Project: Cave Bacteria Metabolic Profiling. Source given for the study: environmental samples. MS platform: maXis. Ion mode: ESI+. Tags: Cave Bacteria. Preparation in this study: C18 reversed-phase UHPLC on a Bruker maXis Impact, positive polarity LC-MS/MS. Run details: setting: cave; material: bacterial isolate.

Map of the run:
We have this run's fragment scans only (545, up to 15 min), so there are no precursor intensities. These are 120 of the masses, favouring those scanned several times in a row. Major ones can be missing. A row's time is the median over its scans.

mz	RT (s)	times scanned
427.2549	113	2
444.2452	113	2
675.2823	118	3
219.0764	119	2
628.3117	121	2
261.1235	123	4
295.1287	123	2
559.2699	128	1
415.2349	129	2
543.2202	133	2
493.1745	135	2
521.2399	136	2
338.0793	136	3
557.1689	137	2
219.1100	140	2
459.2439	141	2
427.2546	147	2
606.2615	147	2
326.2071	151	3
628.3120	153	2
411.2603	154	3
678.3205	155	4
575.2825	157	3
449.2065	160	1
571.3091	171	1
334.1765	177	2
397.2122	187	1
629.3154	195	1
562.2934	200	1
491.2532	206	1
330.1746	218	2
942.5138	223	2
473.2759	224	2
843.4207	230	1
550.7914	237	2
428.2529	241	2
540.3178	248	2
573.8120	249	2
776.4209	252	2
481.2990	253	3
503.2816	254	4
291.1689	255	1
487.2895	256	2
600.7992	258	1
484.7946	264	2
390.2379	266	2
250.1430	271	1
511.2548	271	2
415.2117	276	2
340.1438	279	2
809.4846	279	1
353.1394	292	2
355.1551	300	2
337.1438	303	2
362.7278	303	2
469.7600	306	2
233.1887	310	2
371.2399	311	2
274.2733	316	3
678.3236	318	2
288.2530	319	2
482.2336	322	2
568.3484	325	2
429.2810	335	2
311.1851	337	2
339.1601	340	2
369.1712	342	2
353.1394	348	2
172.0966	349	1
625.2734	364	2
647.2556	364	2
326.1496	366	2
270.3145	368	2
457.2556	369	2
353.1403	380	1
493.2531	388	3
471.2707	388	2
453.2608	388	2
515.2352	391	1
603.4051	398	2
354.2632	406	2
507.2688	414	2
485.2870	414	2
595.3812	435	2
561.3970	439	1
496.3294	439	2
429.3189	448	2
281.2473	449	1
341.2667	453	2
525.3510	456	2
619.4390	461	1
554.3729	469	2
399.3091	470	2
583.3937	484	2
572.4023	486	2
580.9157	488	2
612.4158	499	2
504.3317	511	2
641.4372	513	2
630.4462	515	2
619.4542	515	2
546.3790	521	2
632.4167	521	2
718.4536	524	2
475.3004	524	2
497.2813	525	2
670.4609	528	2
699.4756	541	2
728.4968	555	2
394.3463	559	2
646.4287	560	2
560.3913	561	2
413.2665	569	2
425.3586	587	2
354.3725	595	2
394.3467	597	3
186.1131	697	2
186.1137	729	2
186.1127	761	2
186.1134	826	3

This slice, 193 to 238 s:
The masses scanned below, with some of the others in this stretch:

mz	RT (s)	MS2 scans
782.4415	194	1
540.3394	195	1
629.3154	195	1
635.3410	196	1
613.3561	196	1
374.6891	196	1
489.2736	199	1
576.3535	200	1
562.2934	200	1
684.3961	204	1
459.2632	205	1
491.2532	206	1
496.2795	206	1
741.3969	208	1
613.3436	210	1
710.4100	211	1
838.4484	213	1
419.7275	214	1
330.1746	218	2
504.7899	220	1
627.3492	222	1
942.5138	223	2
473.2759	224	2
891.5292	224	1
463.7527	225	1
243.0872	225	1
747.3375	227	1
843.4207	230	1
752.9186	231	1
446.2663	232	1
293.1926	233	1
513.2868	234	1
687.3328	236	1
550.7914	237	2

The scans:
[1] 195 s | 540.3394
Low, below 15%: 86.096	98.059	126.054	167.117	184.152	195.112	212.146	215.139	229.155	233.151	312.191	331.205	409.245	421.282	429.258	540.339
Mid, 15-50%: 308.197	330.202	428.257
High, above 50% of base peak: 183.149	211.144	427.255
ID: C26H46N5O7+; most likely C26H45N5O7 as [M+H]+. No structure assigned. Class: Polypeptides.
Possible structures for C26H45N5O7 [M+H]+ (probability):
  0.46 CCC(C)C(N)C(=O)N1CCCC1C(=O)N1CCCC1C(=O)NC(CC(C)C)C(=O)NC(C(=O)O)C(C)O
  0.04 CCC(C)C(N)C(=O)N1CCCC1C(=O)N1CCCC1C(=O)NC(C(=O)NC(C(=O)O)C(C)O)C(C)CC (in silico)
  0.03 CC(C)CC(N)C(=O)N1CCCC1C(=O)N1CCCC1C(=O)NC(CC(C)C)C(=O)NC(C(=O)O)C(C)O (in silico)
  0.47 other
Fragment ions:
  86.096 = C5H12N+
  98.059 = C5H8NO+
  126.054 = C6H8NO2+
  167.117 = C9H15N2O+
  183.149 = C10H19N2O+
  195.112 = C10H15N2O2+
  211.144 = C11H19N2O2+
  233.151 = C10H21N2O4+
  308.197 = C16H26N3O3+
  540.339 = precursor

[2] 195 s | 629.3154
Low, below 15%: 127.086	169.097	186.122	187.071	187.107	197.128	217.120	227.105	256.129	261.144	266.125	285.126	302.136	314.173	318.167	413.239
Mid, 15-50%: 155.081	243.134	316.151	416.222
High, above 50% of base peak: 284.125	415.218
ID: C27H45N6O11+; most likely C27H44N6O11 as [M+H]+. No structure assigned.
Fragment ions:
  127.086 = C6H11N2O+
  155.081 = C7H11N2O2+
  169.097 = C8H13N2O2+
  187.107 = C8H15N2O3+
  197.128 = C10H17N2O2+
  256.129 = C11H18N3O4+
  284.125 = C12H18N3O5+
  316.151 = C13H22N3O6+

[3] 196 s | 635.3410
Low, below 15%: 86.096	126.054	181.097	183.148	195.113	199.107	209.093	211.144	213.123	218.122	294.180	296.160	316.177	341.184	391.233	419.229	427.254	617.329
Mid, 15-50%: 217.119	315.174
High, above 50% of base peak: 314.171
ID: C30H47N6O9+; most likely C30H46N6O9 as [M+H]+. No structure assigned.
Possible structures for C30H46N6O9 [M+H]+ (probability):
  0.13 CC(C)CC(NC(=O)C1CCCN1C(=O)C1CCC(=O)N1)C(=O)N1CCCC1C(=O)N1CCCC1C(=O)NC(C(=O)O)C(C)O (in silico)
  0.03 CCC(C)C(NC(=O)C1CCCN1C(=O)C1CCC(=O)N1)C(=O)N1CCCC1C(=O)N1CCCC1C(=O)NC(C(=O)O)C(C)O (in silico)
  0.84 other
Fragment ions:
  195.113 = C10H15N2O2+
  211.144 = C11H19N2O2+
  296.160 = C14H22N3O4+
  314.171 = C14H24N3O5+

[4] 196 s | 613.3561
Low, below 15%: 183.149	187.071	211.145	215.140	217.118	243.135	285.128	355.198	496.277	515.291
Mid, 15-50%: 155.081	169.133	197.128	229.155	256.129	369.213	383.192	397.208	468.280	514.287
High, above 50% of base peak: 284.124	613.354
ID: C28H49N6O9+; most likely C28H48N6O9 as [M+H]+. No structure assigned.
Fragment ions:
  155.081 = C7H11N2O2+
  169.133 = C9H17N2O+
  183.149 = C10H19N2O+
  197.128 = C10H17N2O2+
  211.145 = C11H19N2O2+
  215.140 = C10H19N2O3+
  229.155 = C11H21N2O3+
  256.129 = C11H18N3O4+
  284.124 = C12H18N3O5+
  468.280 = C22H38N5O6+
  496.277 = C23H38N5O7+
  514.287 = C23H40N5O8+ loss of C5H9NO
  613.354 = precursor

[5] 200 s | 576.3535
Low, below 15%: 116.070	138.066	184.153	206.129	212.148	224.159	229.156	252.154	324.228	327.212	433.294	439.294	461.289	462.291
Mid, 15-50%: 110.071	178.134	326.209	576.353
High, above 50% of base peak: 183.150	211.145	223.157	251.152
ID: C28H46N7O6+; most likely C28H45N7O6 as [M+H]+. No structure assigned. Class: Polypeptides.
Possible structures for C28H45N7O6 [M+H]+ (probability):
  0.13 CC(C)CC(NC(=O)C1CCCN1C(=O)C(CC(C)C)NC(=O)C(N)Cc1cnc[nH]1)C(=O)N1CCCC1C(=O)O
  0.04 CCC(C)C(NC(=O)C1CCCN1C(=O)C(NC(=O)C(N)Cc1cnc[nH]1)C(C)CC)C(=O)N1CCCC1C(=O)O (in silico)
  0.03 CCC(C)C(NC(=O)C(N)Cc1cnc[nH]1)C(=O)N1CCCC1C(=O)NC(CC(C)C)C(=O)N1CCCC1C(=O)O (in silico)
  0.80 other
Fragment ions:
  110.071 = C5H8N3+
  116.070 = C5H10NO2+
  138.066 = C6H8N3O+
  178.134 = C10H16N3+
  183.150 = C10H19N2O+
  206.129 = C11H16N3O+
  211.145 = C11H19N2O2+
  229.156 = C11H21N2O3+
  576.353 = precursor

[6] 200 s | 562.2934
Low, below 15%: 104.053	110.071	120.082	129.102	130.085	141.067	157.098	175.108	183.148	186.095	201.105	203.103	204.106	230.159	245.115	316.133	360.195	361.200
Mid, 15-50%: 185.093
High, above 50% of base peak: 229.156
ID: C24H44N5O8S+; most likely C24H43N5O8S as [M+H]+. No structure assigned.
Fragment ions:
  104.053 = C4H10NS+
  130.085 = C6H12NO2+
  175.108 = C7H15N2O3+
  185.093 = C8H13N2O3+
  203.103 = C8H15N2O4+
  229.156 = C11H21N2O3+
  316.133 = C13H22N3O4S+

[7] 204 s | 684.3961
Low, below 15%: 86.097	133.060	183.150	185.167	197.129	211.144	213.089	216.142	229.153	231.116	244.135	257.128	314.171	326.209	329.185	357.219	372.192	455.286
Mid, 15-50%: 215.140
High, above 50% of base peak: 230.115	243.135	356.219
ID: C31H54N7O10+; most likely C31H53N7O10 as [M+H]+. No structure assigned. Class: Carboxylic acids and derivatives.
Fragment ions:
  86.097 = C5H12N+
  133.060 = C4H9N2O3+
  183.150 = C10H19N2O+
  185.167 = C10H21N2O+
  197.129 = C10H17N2O2+
  211.144 = C11H19N2O2+
  215.140 = C10H19N2O3+
  229.153 = C11H21N2O3+
  257.128 = C15H17N2O2+

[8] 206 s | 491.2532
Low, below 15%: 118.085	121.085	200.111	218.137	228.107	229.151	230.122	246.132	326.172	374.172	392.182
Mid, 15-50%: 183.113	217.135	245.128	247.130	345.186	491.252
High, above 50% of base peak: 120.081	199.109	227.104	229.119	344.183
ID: C24H35N4O7+; most likely C24H34N4O7 as [M+H]+. No structure assigned. Class: Polypeptides.
Possible structures for C24H34N4O7 [M+H]+ (probability):
  0.23 CC(C)C(NC(=O)C(CCC(=O)O)NC(=O)C1CCCN1C(=O)C(N)Cc1ccccc1)C(=O)O (in silico)
  0.77 other
Fragment ions:
  118.085 = C5H12NO2+
  120.081 = C8H10N+
  183.113 = C9H15N2O2+
  199.109 = C9H15N2O3+
  217.135 = C13H17N2O+
  227.104 = C10H15N2O4+
  229.119 = C10H17N2O4+
  245.128 = C14H17N2O2+
  247.130 = C10H19N2O5+
  374.172 = C19H24N3O5+
  392.182 = C19H26N3O6+ loss of C5H9NO
  491.252 = precursor

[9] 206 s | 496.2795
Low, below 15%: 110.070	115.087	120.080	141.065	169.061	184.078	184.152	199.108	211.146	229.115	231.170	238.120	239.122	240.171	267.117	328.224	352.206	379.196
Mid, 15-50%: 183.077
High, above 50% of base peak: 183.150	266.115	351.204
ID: C23H38N5O7+; most likely C23H37N5O7 as [M+H]+. No structure assigned. Class: Polypeptides.
Possible structures for C23H37N5O7 [M+H]+ (probability):
  0.15 CCC(C)C(NC(=O)C1CCCN1C(=O)CNC(=O)C1CCC(=O)N1)C(=O)NC(C(=O)O)C(C)C (in silico)
  0.04 CC(C)CC(NC(=O)C1CCCN1C(=O)CNC(=O)C1CCC(=O)N1)C(=O)NC(C(=O)O)C(C)C (in silico)
  0.81 other
Fragment ions:
  169.061 = C7H9N2O3+
  183.077 = C8H11N2O3+
  183.150 = C10H19N2O+
  211.146 = C11H19N2O2+
  231.170 = C11H23N2O3+
  238.120 = C11H16N3O3+
  266.115 = C12H16N3O4+
  379.196 = C18H27N4O5+

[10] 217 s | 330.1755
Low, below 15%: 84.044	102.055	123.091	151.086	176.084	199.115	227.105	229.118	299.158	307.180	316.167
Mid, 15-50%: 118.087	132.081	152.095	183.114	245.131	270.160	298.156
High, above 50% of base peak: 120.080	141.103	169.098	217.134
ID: Fragments with one fitting formula: 118.087 C5H12NO2+, 102.055 C4H8NO2+.

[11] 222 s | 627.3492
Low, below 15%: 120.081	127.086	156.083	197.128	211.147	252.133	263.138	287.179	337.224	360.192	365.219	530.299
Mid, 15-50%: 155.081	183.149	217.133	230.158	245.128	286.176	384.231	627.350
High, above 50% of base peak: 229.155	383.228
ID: [M+H]+ of C32H46N6O7; a weak lead is Isoleucine, L-prolyl-phenylalanyl-prolylglycyl-prolyl-, CCC(C)C(NC(=O)C1CCCN1C(=O)CNC(=O)C1CCCN1C(=O)C(Cc1ccccc1)NC(=O)C1CCCN1)C(=O)O or something close to it.
Fragment ions:
  120.081 = C8H10N+
  127.086 = C6H11N2O+
  155.081 = C7H11N2O2+
  183.149 = C10H19N2O+
  197.128 = C10H17N2O2+
  211.147 = C16H19+
  217.133 = C13H17N2O+
  229.155 = C11H21N2O3+
  245.128 = C14H17N2O2+
  286.176 = C13H24N3O4+
  530.299 = C27H40N5O6+ loss of C5H7NO
  627.350 = precursor

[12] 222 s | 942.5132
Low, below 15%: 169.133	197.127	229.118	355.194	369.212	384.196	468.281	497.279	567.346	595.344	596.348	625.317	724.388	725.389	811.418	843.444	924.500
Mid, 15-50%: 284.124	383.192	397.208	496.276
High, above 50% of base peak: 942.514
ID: C42H72N9O15+; most likely C42H71N9O15 as [M+H]+. No structure assigned.
Fragment ions:
  169.133 = C9H17N2O+
  924.500 = C42H70N9O14+ loss of H2O
  942.514 = precursor

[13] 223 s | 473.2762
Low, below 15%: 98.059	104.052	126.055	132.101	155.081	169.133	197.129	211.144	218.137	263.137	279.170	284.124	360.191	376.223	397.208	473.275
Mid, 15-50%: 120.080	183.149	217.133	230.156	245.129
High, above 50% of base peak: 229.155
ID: C25H37N4O5+; most likely C25H36N4O5 as [M+H]+. No structure assigned. Class: Polypeptides. This scan alone may not settle the call.
Possible structures for C25H36N4O5 [M+H]+ (probability):
  0.15 CCC(C)C(NC(=O)C1CCCN1C(=O)C(Cc1ccccc1)NC(=O)C1CCCN1)C(=O)O (in silico)
  0.03 CC(C)CC(NC(=O)C1CCCN1C(=O)C(Cc1ccccc1)NC(=O)C1CCCN1)C(=O)O (in silico)
  0.82 other
Fragment ions:
  120.080 = C8H10N+
  126.055 = C6H8NO2+
  155.081 = C7H11N2O2+
  169.133 = C9H17N2O+
  183.149 = C10H19N2O+
  197.129 = C10H17N2O2+
  211.144 = C11H19N2O2+
  217.133 = C13H17N2O+
  229.155 = C11H21N2O3+
  245.129 = C14H17N2O2+
  284.124 = C12H18N3O5+
  360.191 = C19H26N3O4+
  376.223 = C20H30N3O4+ loss of C5H7NO
  473.275 = precursor

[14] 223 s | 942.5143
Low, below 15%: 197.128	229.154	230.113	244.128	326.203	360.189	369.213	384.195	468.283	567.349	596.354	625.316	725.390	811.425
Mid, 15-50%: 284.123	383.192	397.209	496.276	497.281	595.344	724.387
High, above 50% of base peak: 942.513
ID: C42H72N9O15+; most likely C42H71N9O15 as [M+H]+. No structure assigned.

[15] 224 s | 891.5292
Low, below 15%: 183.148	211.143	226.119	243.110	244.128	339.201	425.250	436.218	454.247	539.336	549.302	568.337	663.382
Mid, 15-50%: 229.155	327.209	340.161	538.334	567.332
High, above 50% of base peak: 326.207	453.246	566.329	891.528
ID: [M+H]+ of C42H70N10O11; a weak lead is CCC(C)C(NC(=O)C(CC(N)=O)NC(=O)C(CCC(N)=O)NC(=O)C1CCCN1C(=O)C(N)CC(C)C)C(=O)N1CCCC1C(=O)N1CCCC1C(=O)NC(CC(C)C)C(=O)O or something close to it.
Possible structures for C42H70N10O11 [M+H]+ (probability):
  0.13 CCC(C)C(NC(=O)C(CC(N)=O)NC(=O)C(CCC(N)=O)NC(=O)C1CCCN1C(=O)C(N)CC(C)C)C(=O)N1CCCC1C(=O)N1CCCC1C(=O)NC(CC(C)C)C(=O)O
  0.87 other
Fragment ions:
  183.148 = C10H19N2O+
  891.528 = precursor

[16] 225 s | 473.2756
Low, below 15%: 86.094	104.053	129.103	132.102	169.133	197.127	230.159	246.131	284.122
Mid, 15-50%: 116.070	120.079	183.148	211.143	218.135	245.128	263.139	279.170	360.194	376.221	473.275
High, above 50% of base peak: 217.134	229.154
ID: C25H37N4O5+; most likely C25H36N4O5 as [M+H]+. No structure assigned. Class: Polypeptides.
Possible structures for C25H36N4O5 [M+H]+ (probability):
  0.11 CCC(C)C(NC(=O)C1CCCN1C(=O)C(Cc1ccccc1)NC(=O)C1CCCN1)C(=O)O (in silico)
  0.06 CC(C)CC(NC(=O)C1CCCN1C(=O)C(Cc1ccccc1)NC(=O)C1CCCN1)C(=O)O (in silico)
  0.83 other
Fragment ions:
  116.070 = C5H10NO2+
  120.079 = C8H10N+
  129.103 = C6H13N2O+
  132.102 = C6H14NO2+
  169.133 = C9H17N2O+
  183.148 = C10H19N2O+
  197.127 = C10H17N2O2+
  211.143 = C11H19N2O2+
  217.134 = C13H17N2O+
  229.154 = C11H21N2O3+
  245.128 = C14H17N2O2+
  263.139 = C14H19N2O3+
  279.170 = C15H23N2O3+
  284.122 = C12H18N3O5+
  376.221 = C20H30N3O4+ loss of C5H7NO
  473.275 = precursor

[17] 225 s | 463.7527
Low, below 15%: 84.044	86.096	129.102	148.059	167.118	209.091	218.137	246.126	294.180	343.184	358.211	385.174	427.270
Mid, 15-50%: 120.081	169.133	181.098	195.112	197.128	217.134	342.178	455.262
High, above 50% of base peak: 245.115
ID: Fragments with one fitting formula: 86.096 C5H12N+.

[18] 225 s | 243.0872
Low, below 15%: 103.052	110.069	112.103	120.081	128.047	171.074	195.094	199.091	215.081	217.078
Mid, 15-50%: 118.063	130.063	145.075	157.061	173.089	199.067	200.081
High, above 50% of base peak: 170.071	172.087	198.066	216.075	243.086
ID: C12H10N4O2, [M+H]+: lumichrome or an isomer (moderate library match). Cc1cc2nc3[nH]c(=O)[nH]c(=O)c3nc2cc1C.
Fragment ions:
  118.063 = C8H8N+
  130.063 = C9H8N+
  145.075 = C9H9N2+ loss of C3H2N2O2
  170.071 = C10H8N3+ loss of C2H3NO2
  172.087 = C10H10N3+ loss of C2HNO2
  198.066 = C11H8N3O+ loss of CH3NO
  200.081 = C11H10N3O+ loss of HNCO
  216.075 = C11H10N3O2+ loss of HCN
  243.086 = precursor

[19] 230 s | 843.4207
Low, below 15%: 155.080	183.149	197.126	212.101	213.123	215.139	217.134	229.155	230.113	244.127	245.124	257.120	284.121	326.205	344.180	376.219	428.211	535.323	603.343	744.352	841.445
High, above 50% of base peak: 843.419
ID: C38H60N8NaO12+; most likely C38H60N8O12 as [M+Na]+. No structure assigned. Another ion of the same compound would help confirm this.
Fragment ions:
  217.134 = C13H17N2O+
  843.419 = precursor

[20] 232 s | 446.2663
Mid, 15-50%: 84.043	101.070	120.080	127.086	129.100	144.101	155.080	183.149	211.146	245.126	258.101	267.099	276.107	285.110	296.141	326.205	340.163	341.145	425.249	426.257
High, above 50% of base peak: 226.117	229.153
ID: Neutral losses: HF to 426.257. Fragments with one fitting formula: 101.070 C4H9N2O+.

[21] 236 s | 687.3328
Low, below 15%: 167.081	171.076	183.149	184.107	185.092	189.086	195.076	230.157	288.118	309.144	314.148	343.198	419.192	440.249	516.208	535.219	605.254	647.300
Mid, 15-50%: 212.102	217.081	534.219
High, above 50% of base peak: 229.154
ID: Unknown.

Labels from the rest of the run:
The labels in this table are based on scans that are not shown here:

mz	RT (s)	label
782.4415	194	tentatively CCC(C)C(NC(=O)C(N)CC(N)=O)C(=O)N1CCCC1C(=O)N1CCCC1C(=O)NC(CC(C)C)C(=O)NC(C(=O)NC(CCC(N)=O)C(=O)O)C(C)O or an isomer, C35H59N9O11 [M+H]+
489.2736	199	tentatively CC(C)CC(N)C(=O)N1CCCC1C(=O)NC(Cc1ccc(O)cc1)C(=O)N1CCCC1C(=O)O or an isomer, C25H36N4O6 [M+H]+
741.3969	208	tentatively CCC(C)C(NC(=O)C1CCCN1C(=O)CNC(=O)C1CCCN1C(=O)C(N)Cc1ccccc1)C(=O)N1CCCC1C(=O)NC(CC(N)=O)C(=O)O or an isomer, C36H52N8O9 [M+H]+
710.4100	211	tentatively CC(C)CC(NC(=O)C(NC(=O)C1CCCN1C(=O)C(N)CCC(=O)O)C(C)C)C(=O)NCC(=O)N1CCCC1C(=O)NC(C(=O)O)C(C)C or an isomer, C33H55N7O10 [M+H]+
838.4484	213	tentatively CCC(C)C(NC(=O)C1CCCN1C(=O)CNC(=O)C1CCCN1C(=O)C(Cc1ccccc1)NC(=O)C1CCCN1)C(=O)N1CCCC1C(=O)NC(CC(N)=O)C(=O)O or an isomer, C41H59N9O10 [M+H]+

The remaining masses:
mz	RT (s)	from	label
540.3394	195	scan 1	probably C26H45N5O7 [M+H]+
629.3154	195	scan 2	probably C27H44N6O11 [M+H]+
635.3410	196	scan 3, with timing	probably C30H46N6O9 [M+H]+, though it may just be [M+Na]+ of the molecule that gives 613.3561 (C28H48N6O9)
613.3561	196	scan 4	probably C28H48N6O9 [M+H]+
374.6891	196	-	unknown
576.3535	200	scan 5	probably C28H45N7O6 [M+H]+
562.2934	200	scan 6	probably C24H43N5O8S [M+H]+
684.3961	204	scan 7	probably C31H53N7O10 [M+H]+
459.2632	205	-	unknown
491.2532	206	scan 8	probably C24H34N4O7 [M+H]+
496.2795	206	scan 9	probably C23H37N5O7 [M+H]+
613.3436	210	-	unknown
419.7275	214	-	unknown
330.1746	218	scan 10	unknown
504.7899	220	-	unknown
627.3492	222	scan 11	tentatively Isoleucine, L-prolyl-phenylalanyl-prolylglycyl-prolyl- or an isomer, C32H46N6O7 [M+H]+
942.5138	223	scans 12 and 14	probably C42H71N9O15 [M+H]+
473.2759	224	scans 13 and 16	probably C25H36N4O5 [M+H]+
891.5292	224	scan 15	tentatively CCC(C)C(NC(=O)C(CC(N)=O)NC(=O)C(CCC(N)=O)NC(=O)C1CCCN1C(=O)C(N)CC(C)C)C(=O)N1CCCC1C(=O)N1CCCC1C(=O)NC(CC(C)C)C(=O)O or an isomer, C42H70N10O11 [M+H]+
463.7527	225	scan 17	unknown
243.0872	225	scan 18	tentatively lumichrome or an isomer, C12H10N4O2 [M+H]+
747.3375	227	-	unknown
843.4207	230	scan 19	probably C38H60N8O12 [M+Na]+
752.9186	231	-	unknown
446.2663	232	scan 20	unknown
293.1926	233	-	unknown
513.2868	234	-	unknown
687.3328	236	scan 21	unknown
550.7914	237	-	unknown